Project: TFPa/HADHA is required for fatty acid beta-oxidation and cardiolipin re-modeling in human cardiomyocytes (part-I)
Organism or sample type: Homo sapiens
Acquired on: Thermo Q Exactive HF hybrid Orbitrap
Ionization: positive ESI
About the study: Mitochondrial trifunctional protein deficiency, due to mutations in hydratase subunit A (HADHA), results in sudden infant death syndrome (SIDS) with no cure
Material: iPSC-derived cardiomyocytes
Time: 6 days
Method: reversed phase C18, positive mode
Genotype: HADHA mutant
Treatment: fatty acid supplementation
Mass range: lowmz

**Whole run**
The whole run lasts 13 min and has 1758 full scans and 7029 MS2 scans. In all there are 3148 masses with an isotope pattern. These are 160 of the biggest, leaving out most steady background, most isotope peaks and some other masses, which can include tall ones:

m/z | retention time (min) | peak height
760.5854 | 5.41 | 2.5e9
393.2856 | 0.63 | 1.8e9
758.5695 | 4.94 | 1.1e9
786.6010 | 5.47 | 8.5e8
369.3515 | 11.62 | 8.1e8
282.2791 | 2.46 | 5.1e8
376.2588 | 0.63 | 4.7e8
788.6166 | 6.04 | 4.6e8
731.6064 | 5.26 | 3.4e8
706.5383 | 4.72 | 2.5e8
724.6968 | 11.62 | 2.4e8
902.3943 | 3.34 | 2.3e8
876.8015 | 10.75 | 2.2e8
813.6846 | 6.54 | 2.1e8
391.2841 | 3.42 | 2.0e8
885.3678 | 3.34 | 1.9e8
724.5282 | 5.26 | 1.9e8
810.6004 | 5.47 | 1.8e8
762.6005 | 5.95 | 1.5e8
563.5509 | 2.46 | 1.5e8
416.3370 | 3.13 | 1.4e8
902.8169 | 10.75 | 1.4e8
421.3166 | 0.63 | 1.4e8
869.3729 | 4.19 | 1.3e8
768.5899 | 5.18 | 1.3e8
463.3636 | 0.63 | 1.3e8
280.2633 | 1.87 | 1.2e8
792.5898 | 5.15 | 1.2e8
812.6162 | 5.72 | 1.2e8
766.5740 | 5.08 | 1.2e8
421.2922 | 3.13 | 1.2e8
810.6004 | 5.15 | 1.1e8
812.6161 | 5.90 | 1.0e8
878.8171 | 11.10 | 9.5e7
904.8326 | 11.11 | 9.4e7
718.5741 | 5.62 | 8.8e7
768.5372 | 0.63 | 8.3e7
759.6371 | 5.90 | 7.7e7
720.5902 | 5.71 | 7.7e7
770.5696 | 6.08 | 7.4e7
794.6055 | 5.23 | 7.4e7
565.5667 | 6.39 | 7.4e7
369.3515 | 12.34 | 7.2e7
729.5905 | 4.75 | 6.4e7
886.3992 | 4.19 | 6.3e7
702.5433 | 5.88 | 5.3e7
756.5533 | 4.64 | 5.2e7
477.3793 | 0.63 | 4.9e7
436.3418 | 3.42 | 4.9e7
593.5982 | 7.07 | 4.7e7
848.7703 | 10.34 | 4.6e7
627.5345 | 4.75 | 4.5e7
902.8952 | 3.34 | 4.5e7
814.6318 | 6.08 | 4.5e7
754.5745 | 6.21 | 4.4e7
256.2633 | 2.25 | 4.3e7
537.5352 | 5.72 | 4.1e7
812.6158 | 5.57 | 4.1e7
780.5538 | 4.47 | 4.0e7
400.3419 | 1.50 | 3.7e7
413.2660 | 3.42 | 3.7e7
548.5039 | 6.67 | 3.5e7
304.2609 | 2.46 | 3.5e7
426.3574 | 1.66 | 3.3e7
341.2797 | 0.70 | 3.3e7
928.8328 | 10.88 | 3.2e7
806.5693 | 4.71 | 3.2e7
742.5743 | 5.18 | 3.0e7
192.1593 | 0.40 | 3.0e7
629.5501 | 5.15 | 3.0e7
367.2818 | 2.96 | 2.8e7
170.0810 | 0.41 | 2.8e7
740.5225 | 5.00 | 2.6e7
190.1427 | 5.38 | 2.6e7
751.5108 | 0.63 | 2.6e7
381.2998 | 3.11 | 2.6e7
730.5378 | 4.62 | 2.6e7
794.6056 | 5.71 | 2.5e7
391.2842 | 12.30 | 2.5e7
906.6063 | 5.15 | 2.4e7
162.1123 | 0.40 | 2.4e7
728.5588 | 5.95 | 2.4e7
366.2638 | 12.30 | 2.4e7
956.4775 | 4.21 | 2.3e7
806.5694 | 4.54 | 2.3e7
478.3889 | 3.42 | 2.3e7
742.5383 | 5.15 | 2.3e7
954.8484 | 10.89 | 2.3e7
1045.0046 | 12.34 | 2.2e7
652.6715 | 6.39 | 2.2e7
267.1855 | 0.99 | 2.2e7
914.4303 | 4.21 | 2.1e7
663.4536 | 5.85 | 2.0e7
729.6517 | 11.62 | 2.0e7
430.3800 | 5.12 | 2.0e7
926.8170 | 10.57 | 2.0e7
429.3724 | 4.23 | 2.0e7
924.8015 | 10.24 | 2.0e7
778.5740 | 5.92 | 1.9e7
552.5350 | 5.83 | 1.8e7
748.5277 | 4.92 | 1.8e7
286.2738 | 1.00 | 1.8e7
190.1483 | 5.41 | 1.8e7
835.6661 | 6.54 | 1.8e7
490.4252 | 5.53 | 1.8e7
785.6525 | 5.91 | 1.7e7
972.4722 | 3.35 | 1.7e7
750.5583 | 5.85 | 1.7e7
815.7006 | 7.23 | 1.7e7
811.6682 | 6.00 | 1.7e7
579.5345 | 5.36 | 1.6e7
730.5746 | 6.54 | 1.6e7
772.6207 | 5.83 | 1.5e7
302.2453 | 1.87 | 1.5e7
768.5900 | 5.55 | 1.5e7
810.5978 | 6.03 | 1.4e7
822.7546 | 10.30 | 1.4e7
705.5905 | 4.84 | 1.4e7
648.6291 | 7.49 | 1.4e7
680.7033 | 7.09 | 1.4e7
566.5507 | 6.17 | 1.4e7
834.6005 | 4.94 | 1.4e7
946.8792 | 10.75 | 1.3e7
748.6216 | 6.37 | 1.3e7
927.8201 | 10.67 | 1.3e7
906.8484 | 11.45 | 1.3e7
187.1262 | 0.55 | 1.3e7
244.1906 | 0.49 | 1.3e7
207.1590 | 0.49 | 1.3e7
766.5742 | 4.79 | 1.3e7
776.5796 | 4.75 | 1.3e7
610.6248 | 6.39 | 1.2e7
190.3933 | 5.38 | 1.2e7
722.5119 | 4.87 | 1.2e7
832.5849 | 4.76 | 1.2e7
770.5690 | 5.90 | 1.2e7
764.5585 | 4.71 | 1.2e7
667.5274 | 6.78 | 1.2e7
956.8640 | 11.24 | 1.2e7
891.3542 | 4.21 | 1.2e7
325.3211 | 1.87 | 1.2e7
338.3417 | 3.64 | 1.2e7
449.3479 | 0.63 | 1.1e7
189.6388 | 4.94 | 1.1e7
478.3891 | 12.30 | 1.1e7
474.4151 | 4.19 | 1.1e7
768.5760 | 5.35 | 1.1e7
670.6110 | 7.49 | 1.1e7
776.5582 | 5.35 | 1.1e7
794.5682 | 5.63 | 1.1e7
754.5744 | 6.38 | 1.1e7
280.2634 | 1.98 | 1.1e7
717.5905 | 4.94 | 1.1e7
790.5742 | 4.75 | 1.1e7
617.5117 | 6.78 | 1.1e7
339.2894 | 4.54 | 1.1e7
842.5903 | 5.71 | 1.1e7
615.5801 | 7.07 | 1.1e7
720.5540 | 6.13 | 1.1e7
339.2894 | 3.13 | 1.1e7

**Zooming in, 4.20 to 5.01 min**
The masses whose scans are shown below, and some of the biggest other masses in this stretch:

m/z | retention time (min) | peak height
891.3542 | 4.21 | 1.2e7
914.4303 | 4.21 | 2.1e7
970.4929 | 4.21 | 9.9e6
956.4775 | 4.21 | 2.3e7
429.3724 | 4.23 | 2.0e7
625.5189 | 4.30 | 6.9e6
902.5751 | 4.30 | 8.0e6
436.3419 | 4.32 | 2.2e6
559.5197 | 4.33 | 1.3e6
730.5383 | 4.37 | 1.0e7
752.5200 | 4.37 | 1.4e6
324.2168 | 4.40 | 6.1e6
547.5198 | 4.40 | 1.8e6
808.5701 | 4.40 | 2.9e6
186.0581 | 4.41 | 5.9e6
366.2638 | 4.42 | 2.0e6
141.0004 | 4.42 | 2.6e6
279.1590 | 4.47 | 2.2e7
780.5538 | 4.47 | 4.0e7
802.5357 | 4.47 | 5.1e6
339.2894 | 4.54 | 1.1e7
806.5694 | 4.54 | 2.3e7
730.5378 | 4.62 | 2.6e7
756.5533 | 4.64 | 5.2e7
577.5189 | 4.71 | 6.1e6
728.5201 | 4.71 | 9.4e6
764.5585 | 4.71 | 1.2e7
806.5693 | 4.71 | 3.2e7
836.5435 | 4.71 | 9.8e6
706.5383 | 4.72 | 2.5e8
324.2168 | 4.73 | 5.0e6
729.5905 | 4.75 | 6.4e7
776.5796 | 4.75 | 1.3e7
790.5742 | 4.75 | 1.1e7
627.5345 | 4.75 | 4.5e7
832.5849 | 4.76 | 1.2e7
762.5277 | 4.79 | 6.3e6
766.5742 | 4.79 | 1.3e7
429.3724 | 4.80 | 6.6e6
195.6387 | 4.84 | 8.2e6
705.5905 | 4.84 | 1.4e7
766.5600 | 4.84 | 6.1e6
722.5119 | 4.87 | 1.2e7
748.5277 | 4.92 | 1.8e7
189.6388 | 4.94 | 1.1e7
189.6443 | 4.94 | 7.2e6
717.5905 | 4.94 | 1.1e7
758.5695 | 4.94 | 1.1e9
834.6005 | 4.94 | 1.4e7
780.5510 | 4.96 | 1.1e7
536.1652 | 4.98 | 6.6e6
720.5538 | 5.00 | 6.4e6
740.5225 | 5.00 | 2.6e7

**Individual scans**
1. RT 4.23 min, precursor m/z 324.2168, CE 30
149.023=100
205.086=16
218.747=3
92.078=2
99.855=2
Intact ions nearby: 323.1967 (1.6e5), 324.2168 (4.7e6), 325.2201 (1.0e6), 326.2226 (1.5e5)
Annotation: [M+NH4]+ of C18H26O4; a weak lead is 2-O-(3-methylbutyl) 1-O-pentyl benzene-1,2-dicarboxylate, CCCCCOC(=O)c1ccccc1C(=O)OCCC(C)C or something close to it. (p = 0.50). Likely class: Benzene and substituted derivatives.
Peak assignments:
- 149.023 C8H5O3+

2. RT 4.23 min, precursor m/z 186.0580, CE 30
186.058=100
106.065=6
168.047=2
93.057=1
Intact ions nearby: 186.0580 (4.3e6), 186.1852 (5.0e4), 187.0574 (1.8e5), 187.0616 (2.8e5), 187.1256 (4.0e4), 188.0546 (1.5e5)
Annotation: Tentative composition C8H12NO2S+. This spectrum alone may not be enough to confirm it. (p = 0.64).
Peak assignments:
- 186.058 C8H12NO2S+ precursor
- 168.047 C8H10NOS+ loss of H2O
- 106.065 C7H8N+ loss of CH4O2S
- 93.057 C6H7N+•

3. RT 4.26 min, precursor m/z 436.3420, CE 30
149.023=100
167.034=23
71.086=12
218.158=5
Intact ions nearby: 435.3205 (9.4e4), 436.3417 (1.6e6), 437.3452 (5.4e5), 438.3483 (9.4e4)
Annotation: Likely formula C26H42O4 ([M+NH4]+, ion C26H46NO4+). (p = 0.93). Likely class: Benzene and substituted derivatives.
Peak assignments:
- 167.034 C8H7O4+
- 149.023 C8H5O3+
- 71.086 C5H11+
Ranked candidates for C26H42O4 [M+NH4]+:
- Dinonyl phthalate, CCCCCCCCCOC(=O)c1ccccc1C(=O)OCCCCCCCCC, p=11%
- Octyl decyl phthalate, CCCCCCCCCCOC(=O)c1ccccc1C(=O)OCCCCCCCC, p=5%
- 1-O-heptyl 2-O-undecyl benzene-1,2-dicarboxylate, CCCCCCCCCCCOC(=O)c1ccccc1C(=O)OCCCCCCC, p=4%
- bis(2-ethylheptyl) benzene-1,2-dicarboxylate, CCCCCC(CC)COC(=O)c1ccccc1C(=O)OCC(CC)CCCCC, p=3%
- not listed, p=77%

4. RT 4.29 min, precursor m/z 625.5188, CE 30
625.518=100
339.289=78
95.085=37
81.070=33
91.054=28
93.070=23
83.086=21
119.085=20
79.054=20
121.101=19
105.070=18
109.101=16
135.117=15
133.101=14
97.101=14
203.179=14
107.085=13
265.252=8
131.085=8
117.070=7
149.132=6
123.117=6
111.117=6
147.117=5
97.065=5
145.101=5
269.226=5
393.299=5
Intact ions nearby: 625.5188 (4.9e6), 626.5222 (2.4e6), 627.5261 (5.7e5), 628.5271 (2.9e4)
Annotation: Ion formula C41H69O4+; adduct and structure open. (p = 0.98). Likely class: Glycerolipids.
Peak assignments:
- 625.518 C41H69O4+ precursor
- 393.299 C24H41O4+
- 339.289 C21H39O3+
- 269.226 C20H29+
- 265.252 C18H33O+
- 203.179 C15H23+
- 149.132 C11H17+
- 147.117 C11H15+
- 145.101 C11H13+
- 135.117 C10H15+
- 133.101 C10H13+
- 131.085 C10H11+
- 123.117 C9H15+
- 121.101 C9H13+
- 119.085 C9H11+
- 117.070 C9H9+
- 111.117 C8H15+
- 109.101 C8H13+
- 107.085 C8H11+
- 105.070 C8H9+
- 97.101 C7H13+
- 97.065 C6H9O+
- 95.085 C7H11+
- 93.070 C7H9+
- 91.054 C7H7+
- 83.086 C6H11+
- 81.070 C6H9+
- 79.054 C6H7+

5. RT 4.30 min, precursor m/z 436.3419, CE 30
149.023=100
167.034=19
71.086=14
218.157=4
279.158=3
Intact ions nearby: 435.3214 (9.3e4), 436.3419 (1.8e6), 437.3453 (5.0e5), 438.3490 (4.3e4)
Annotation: Likely formula C26H42O4 ([M+NH4]+, ion C26H46NO4+). (p = 0.93).
Peak assignments:
- 167.034 C8H7O4+
- 149.023 C8H5O3+
- 71.086 C5H11+
Ranked candidates for C26H42O4 [M+NH4]+:
- Dinonyl phthalate, CCCCCCCCCOC(=O)c1ccccc1C(=O)OCCCCCCCCC, p=11%
- Octyl decyl phthalate, CCCCCCCCCCOC(=O)c1ccccc1C(=O)OCCCCCCCC, p=5%
- 1-O-heptyl 2-O-undecyl benzene-1,2-dicarboxylate, CCCCCCCCCCCOC(=O)c1ccccc1C(=O)OCCCCCCC, p=4%
- bis(2-ethylheptyl) benzene-1,2-dicarboxylate, CCCCCC(CC)COC(=O)c1ccccc1C(=O)OCC(CC)CCCCC, p=3%
- not listed, p=77%

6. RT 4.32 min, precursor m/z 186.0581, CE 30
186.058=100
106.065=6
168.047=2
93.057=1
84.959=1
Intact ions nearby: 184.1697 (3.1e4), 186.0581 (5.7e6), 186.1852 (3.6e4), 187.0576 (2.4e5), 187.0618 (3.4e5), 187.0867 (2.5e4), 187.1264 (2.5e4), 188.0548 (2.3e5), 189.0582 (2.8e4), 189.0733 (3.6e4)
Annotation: Tentative composition C8H12NO2S+. This spectrum alone may not be enough to confirm it. (p = 0.80).
Peak assignments:
- 186.058 C8H12NO2S+ precursor
- 168.047 C8H10NOS+ loss of H2O
- 106.065 C7H8N+ loss of CH4O2S
- 93.057 C6H7N+•

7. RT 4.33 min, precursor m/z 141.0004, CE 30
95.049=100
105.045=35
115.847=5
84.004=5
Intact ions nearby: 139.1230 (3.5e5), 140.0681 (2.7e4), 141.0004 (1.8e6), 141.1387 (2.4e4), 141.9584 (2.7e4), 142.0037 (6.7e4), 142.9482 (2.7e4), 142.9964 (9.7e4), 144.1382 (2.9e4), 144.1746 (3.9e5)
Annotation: Ion formula C6H5O2S+; adduct and structure open. This scan alone may not settle the call. Much of the strong signal is not assigned to this ion.

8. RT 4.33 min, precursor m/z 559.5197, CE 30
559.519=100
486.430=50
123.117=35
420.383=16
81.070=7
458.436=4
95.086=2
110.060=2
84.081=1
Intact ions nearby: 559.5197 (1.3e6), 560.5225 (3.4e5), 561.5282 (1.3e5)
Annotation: Formula C36H66N2O2 ([M+H]+), rings plus double bonds: 5. No structure assigned.
Peak assignments:
- 559.519 C36H67N2O2+ precursor
- 486.430 C32H56NO2+ loss of C4H11N
- 458.436 C31H56NO+
- 420.383 C27H50NO2+
- 123.117 C9H15+
- 110.060 C6H8NO+
- 95.086 C7H11+
- 81.070 C6H9+

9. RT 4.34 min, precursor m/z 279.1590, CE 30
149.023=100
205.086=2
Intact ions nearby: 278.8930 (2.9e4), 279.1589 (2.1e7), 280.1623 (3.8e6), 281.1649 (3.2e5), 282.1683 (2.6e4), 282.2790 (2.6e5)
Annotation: [M+H]+ of C16H22O4; a weak lead is Dibutyl phthalate, CCCCOC(=O)c1ccccc1C(=O)OCCCC or something close to it. (p = 0.57). Likely class: Benzene and substituted derivatives.
Peak assignments:
- 149.023 C8H5O3+
Ranked candidates for C16H22O4 [M+H]+:
- Dibutyl phthalate, CCCCOC(=O)c1ccccc1C(=O)OCCCC, p=44%
- Diisobutyl phthalate, CC(C)COC(=O)c1ccccc1C(=O)OCC(C)C, p=7%
- Octyl hydrogen phthalate, CCCCCCCCOC(=O)c1ccccc1C(=O)O, p=6%
- not listed, p=43%

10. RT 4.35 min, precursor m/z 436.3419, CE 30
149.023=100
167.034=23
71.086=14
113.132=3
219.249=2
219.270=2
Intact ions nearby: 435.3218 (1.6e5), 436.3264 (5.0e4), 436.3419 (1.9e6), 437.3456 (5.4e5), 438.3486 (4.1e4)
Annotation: Likely formula C26H42O4 ([M+NH4]+, ion C26H46NO4+). (p = 0.93).
Peak assignments:
- 167.034 C8H7O4+
- 149.023 C8H5O3+
- 71.086 C5H11+
Ranked candidates for C26H42O4 [M+NH4]+:
- Dinonyl phthalate, CCCCCCCCCOC(=O)c1ccccc1C(=O)OCCCCCCCCC, p=11%
- Octyl decyl phthalate, CCCCCCCCCCOC(=O)c1ccccc1C(=O)OCCCCCCCC, p=5%
- 1-O-heptyl 2-O-undecyl benzene-1,2-dicarboxylate, CCCCCCCCCCCOC(=O)c1ccccc1C(=O)OCCCCCCC, p=4%
- bis(2-ethylheptyl) benzene-1,2-dicarboxylate, CCCCCC(CC)COC(=O)c1ccccc1C(=O)OCC(CC)CCCCC, p=3%
- not listed, p=77%

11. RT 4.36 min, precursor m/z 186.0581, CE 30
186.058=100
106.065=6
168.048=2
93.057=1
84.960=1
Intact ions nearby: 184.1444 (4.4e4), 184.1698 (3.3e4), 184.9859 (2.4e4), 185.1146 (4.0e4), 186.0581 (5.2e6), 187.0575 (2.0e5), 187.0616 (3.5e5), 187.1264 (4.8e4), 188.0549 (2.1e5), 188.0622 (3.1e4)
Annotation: Tentative composition C8H12NO2S+. This spectrum alone may not be enough to confirm it. (p = 0.81).
Peak assignments:
- 186.058 C8H12NO2S+ precursor
- 168.048 C8H10NOS+ loss of H2O
- 106.065 C7H8N+ loss of CH4O2S
- 93.057 C6H7N+•

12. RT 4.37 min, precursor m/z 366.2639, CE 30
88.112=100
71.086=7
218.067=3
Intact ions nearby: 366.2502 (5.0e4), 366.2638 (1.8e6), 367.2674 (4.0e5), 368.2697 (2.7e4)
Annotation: Tentative composition C21H36NO4+. (p = 0.74).
Peak assignments:
- 88.112 C5H14N+
- 71.086 C5H11+

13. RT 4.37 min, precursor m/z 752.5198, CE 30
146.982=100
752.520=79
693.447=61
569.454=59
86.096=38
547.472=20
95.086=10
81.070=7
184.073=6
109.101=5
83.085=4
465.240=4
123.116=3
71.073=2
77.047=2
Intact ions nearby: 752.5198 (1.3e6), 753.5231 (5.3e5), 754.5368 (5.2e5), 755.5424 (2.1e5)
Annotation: Likely formula C40H76NO8P ([M+Na]+, ion C40H76NNaO8P+). (p = 0.97).
Peak assignments:
- 752.520 C40H76NNaO8P+ precursor
- 693.447 C37H67NaO8P+ loss of C3H9N
- 547.472 C35H63O4+
- 146.982 C2H5NaO4P+
- 109.101 C8H13+
- 95.086 C7H11+
- 86.096 C5H12N+
- 83.085 C6H11+
- 81.070 C6H9+

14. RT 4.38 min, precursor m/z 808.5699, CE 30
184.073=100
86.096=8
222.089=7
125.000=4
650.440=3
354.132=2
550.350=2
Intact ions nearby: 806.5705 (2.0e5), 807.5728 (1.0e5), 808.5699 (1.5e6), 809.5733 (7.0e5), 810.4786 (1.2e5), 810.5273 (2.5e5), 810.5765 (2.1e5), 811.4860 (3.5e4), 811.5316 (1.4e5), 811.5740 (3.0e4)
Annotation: Likely formula C42H82NO11P ([M+H]+, ion C42H83NO11P+). (p = 0.87). Likely class: Glycerophospholipids.
Peak assignments:
- 222.089 C8H17NO4P+
- 184.073 C5H15NO4P+
- 125.000 C2H6O4P+
- 86.096 C5H12N+

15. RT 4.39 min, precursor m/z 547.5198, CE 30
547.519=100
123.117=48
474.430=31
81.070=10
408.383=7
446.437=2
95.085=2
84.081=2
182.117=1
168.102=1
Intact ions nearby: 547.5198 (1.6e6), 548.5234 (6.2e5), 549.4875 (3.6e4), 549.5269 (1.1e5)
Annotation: Ion formula C35H67N2O2+; adduct and structure open. (p = 0.93).
Peak assignments:
- 547.519 C35H67N2O2+ precursor
- 474.430 C31H56NO2+ loss of C4H11N
- 446.437 C30H56NO+
- 408.383 C26H50NO2+
- 123.117 C9H15+
- 95.085 C7H11+
- 81.070 C6H9+

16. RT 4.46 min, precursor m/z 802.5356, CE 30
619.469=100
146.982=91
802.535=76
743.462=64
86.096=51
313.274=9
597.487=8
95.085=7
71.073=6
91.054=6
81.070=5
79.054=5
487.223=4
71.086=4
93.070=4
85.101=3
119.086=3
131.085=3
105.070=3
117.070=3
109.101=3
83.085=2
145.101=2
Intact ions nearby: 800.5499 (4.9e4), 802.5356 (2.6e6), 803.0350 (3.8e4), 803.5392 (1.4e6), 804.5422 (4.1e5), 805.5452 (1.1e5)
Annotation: [M+Na]+ of PC 36:5, C44H78NO8P. (p = 0.93).
Peak assignments:
- 802.535 C44H78NNaO8P+ precursor
- 743.462 C41H69NaO8P+ loss of C3H9N
- 487.223 C25H37NaO6P+
- 313.274 C19H37O3+
- 146.982 C2H5NaO4P+
- 95.085 C7H11+
- 91.054 C7H7+
- 86.096 C5H12N+
- 81.070 C6H9+
- 79.054 C6H7+
- 71.086 C5H11+

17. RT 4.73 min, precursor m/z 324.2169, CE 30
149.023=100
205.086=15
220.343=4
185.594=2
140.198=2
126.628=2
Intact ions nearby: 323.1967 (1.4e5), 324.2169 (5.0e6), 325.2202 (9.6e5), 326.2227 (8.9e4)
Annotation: Likely formula C18H26O4 ([M+NH4]+, ion C18H30NO4+). (p = 0.98). Likely class: Benzene and substituted derivatives.
Peak assignments:
- 149.023 C8H5O3+
Ranked candidates for C18H26O4 [M+NH4]+:
- 1-O-butyl 2-O-hexyl benzene-1,2-dicarboxylate, CCCCCCOC(=O)c1ccccc1C(=O)OCCCC, p=18%
- not listed, p=82%

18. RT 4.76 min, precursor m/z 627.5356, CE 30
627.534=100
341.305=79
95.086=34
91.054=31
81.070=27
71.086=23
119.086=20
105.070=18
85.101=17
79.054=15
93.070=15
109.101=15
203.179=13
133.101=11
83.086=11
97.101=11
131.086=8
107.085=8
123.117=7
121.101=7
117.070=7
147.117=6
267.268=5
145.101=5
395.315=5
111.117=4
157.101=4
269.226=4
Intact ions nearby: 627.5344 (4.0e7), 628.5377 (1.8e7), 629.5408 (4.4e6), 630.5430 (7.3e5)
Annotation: Tentative composition C41H71O4+.
Peak assignments:
- 627.534 C41H71O4+ precursor
- 395.315 C24H43O4+
- 341.305 C21H41O3+
- 269.226 C20H29+
- 267.268 C18H35O+
- 203.179 C15H23+
- 157.101 C12H13+
- 147.117 C11H15+
- 145.101 C11H13+
- 133.101 C10H13+
- 131.086 C10H11+
- 123.117 C9H15+
- 121.101 C9H13+
- 119.086 C9H11+
- 117.070 C9H9+
- 111.117 C8H15+
- 109.101 C8H13+
- 107.085 C8H11+
- 105.070 C8H9+
- 97.101 C7H13+
- 95.086 C7H11+
- 93.070 C7H9+
- 91.054 C7H7+
- 85.101 C6H13+
- 83.086 C6H11+
- 81.070 C6H9+
- 79.054 C6H7+
- 71.086 C5H11+

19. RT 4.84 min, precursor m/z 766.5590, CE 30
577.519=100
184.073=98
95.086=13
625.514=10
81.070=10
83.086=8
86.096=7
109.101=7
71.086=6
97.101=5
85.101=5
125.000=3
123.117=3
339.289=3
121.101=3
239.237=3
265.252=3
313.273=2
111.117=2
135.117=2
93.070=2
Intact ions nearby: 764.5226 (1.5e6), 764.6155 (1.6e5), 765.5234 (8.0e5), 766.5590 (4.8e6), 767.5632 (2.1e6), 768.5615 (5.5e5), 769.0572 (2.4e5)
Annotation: Ion formula C40H81NO10P+; adduct and structure open. (p = 0.92). Likely class: Glycerophospholipids. This scan alone may not settle the call.
Peak assignments:
- 577.519 C37H69O4+
- 184.073 C5H15NO4P+
- 109.101 C8H13+
- 97.101 C7H13+
- 95.086 C7H11+
- 85.101 C6H13+
- 83.086 C6H11+
- 81.070 C6H9+
- 71.086 C5H11+

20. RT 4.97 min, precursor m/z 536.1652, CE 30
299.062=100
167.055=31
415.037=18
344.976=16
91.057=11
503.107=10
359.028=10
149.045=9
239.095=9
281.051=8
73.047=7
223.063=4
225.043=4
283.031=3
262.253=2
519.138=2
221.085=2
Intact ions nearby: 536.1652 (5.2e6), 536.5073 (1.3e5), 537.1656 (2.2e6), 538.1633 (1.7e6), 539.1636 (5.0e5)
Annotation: Likely siloxane background ion. (p = 0.95)

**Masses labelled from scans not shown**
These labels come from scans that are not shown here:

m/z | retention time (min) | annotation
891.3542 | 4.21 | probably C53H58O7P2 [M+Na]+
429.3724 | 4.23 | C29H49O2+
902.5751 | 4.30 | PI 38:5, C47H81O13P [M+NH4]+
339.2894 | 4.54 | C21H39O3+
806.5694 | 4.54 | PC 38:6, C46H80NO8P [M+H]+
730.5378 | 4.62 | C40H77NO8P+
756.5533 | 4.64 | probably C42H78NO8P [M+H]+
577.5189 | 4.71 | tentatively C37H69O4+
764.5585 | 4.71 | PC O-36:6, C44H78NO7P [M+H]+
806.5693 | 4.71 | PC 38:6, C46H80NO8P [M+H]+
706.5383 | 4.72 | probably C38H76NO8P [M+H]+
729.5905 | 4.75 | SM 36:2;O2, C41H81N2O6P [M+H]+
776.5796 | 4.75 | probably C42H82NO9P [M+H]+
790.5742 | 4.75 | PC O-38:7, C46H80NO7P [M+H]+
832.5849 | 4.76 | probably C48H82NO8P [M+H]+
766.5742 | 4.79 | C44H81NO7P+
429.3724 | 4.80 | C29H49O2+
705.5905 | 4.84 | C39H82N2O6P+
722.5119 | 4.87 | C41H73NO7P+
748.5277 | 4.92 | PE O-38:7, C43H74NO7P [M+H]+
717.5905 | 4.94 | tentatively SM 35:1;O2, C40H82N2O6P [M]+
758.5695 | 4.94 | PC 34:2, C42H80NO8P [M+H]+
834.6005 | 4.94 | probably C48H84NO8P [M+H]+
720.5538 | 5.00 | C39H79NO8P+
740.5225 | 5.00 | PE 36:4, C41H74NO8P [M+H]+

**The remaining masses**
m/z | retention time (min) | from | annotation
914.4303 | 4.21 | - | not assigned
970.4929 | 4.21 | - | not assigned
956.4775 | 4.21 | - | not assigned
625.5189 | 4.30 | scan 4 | C41H69O4+
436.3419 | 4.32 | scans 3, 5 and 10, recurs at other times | probably C26H42O4 [M+NH4]+ (perhaps background, or a peak's tail)
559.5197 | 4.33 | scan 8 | probably C36H66N2O2 [M+H]+
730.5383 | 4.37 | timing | probably [M+H]+ of the molecule that gives 752.5200 (C40H76NO8P)
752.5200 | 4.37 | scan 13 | probably C40H76NO8P [M+Na]+
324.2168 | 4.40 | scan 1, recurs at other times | tentatively 2-O-(3-methylbutyl) 1-O-pentyl benzene-1,2-dicarboxylate or an isomer, C18H26O4 [M+NH4]+, usually a lab contaminant (perhaps background, or a peak's tail)
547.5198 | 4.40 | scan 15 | C35H67N2O2+
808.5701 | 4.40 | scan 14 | probably C42H82NO11P [M+H]+
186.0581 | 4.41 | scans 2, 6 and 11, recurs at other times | tentatively C8H12NO2S+ (perhaps background, or a peak's tail)
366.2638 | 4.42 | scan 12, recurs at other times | tentatively C21H36NO4+ (perhaps background, or a peak's tail)
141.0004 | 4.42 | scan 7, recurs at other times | probably C6H5O2S+ (the spectrum may be mixed) (perhaps background, or a peak's tail)
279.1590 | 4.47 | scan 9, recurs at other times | tentatively Dibutyl phthalate or an isomer, C16H22O4 [M+H]+, usually a lab contaminant (perhaps background, or a peak's tail)
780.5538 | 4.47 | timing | probably [M+H]+ of the molecule that gives 802.5357 (PC 36:5)
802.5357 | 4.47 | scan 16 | PC 36:5, C44H78NO8P [M+Na]+
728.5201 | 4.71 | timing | probably [M+Na]+ of the molecule that gives 706.5383 (C38H76NO8P)
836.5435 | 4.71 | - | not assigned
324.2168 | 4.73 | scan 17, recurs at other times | probably C18H26O4 [M+NH4]+ (perhaps background, or a peak's tail)
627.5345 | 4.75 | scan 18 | tentatively C41H71O4+
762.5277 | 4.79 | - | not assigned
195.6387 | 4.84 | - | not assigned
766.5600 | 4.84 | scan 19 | probably C40H81NO10P+
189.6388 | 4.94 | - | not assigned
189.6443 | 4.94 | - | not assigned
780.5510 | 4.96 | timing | probably [M+Na]+ of the molecule that gives 758.5695 (PC 34:2)
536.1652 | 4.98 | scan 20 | probably a siloxane background ion

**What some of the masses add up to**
- At 4.37 min, 2 masses probably come from one molecule, C40H76NO8P: 752.5200 [M+Na]+ and 730.5383 [M+H]+.
- At 4.47 min, 2 masses probably come from one molecule, PC 36:5 (C44H78NO8P): 802.5357 [M+Na]+ and 780.5538 [M+H]+.
- At 4.72 min, 2 masses probably come from one molecule, C38H76NO8P: 706.5383 [M+H]+ and 728.5201 [M+Na]+.
- At 4.94 min, 2 masses probably come from one molecule, PC 34:2 (C42H80NO8P): 758.5695 [M+H]+ and 780.5510 [M+Na]+.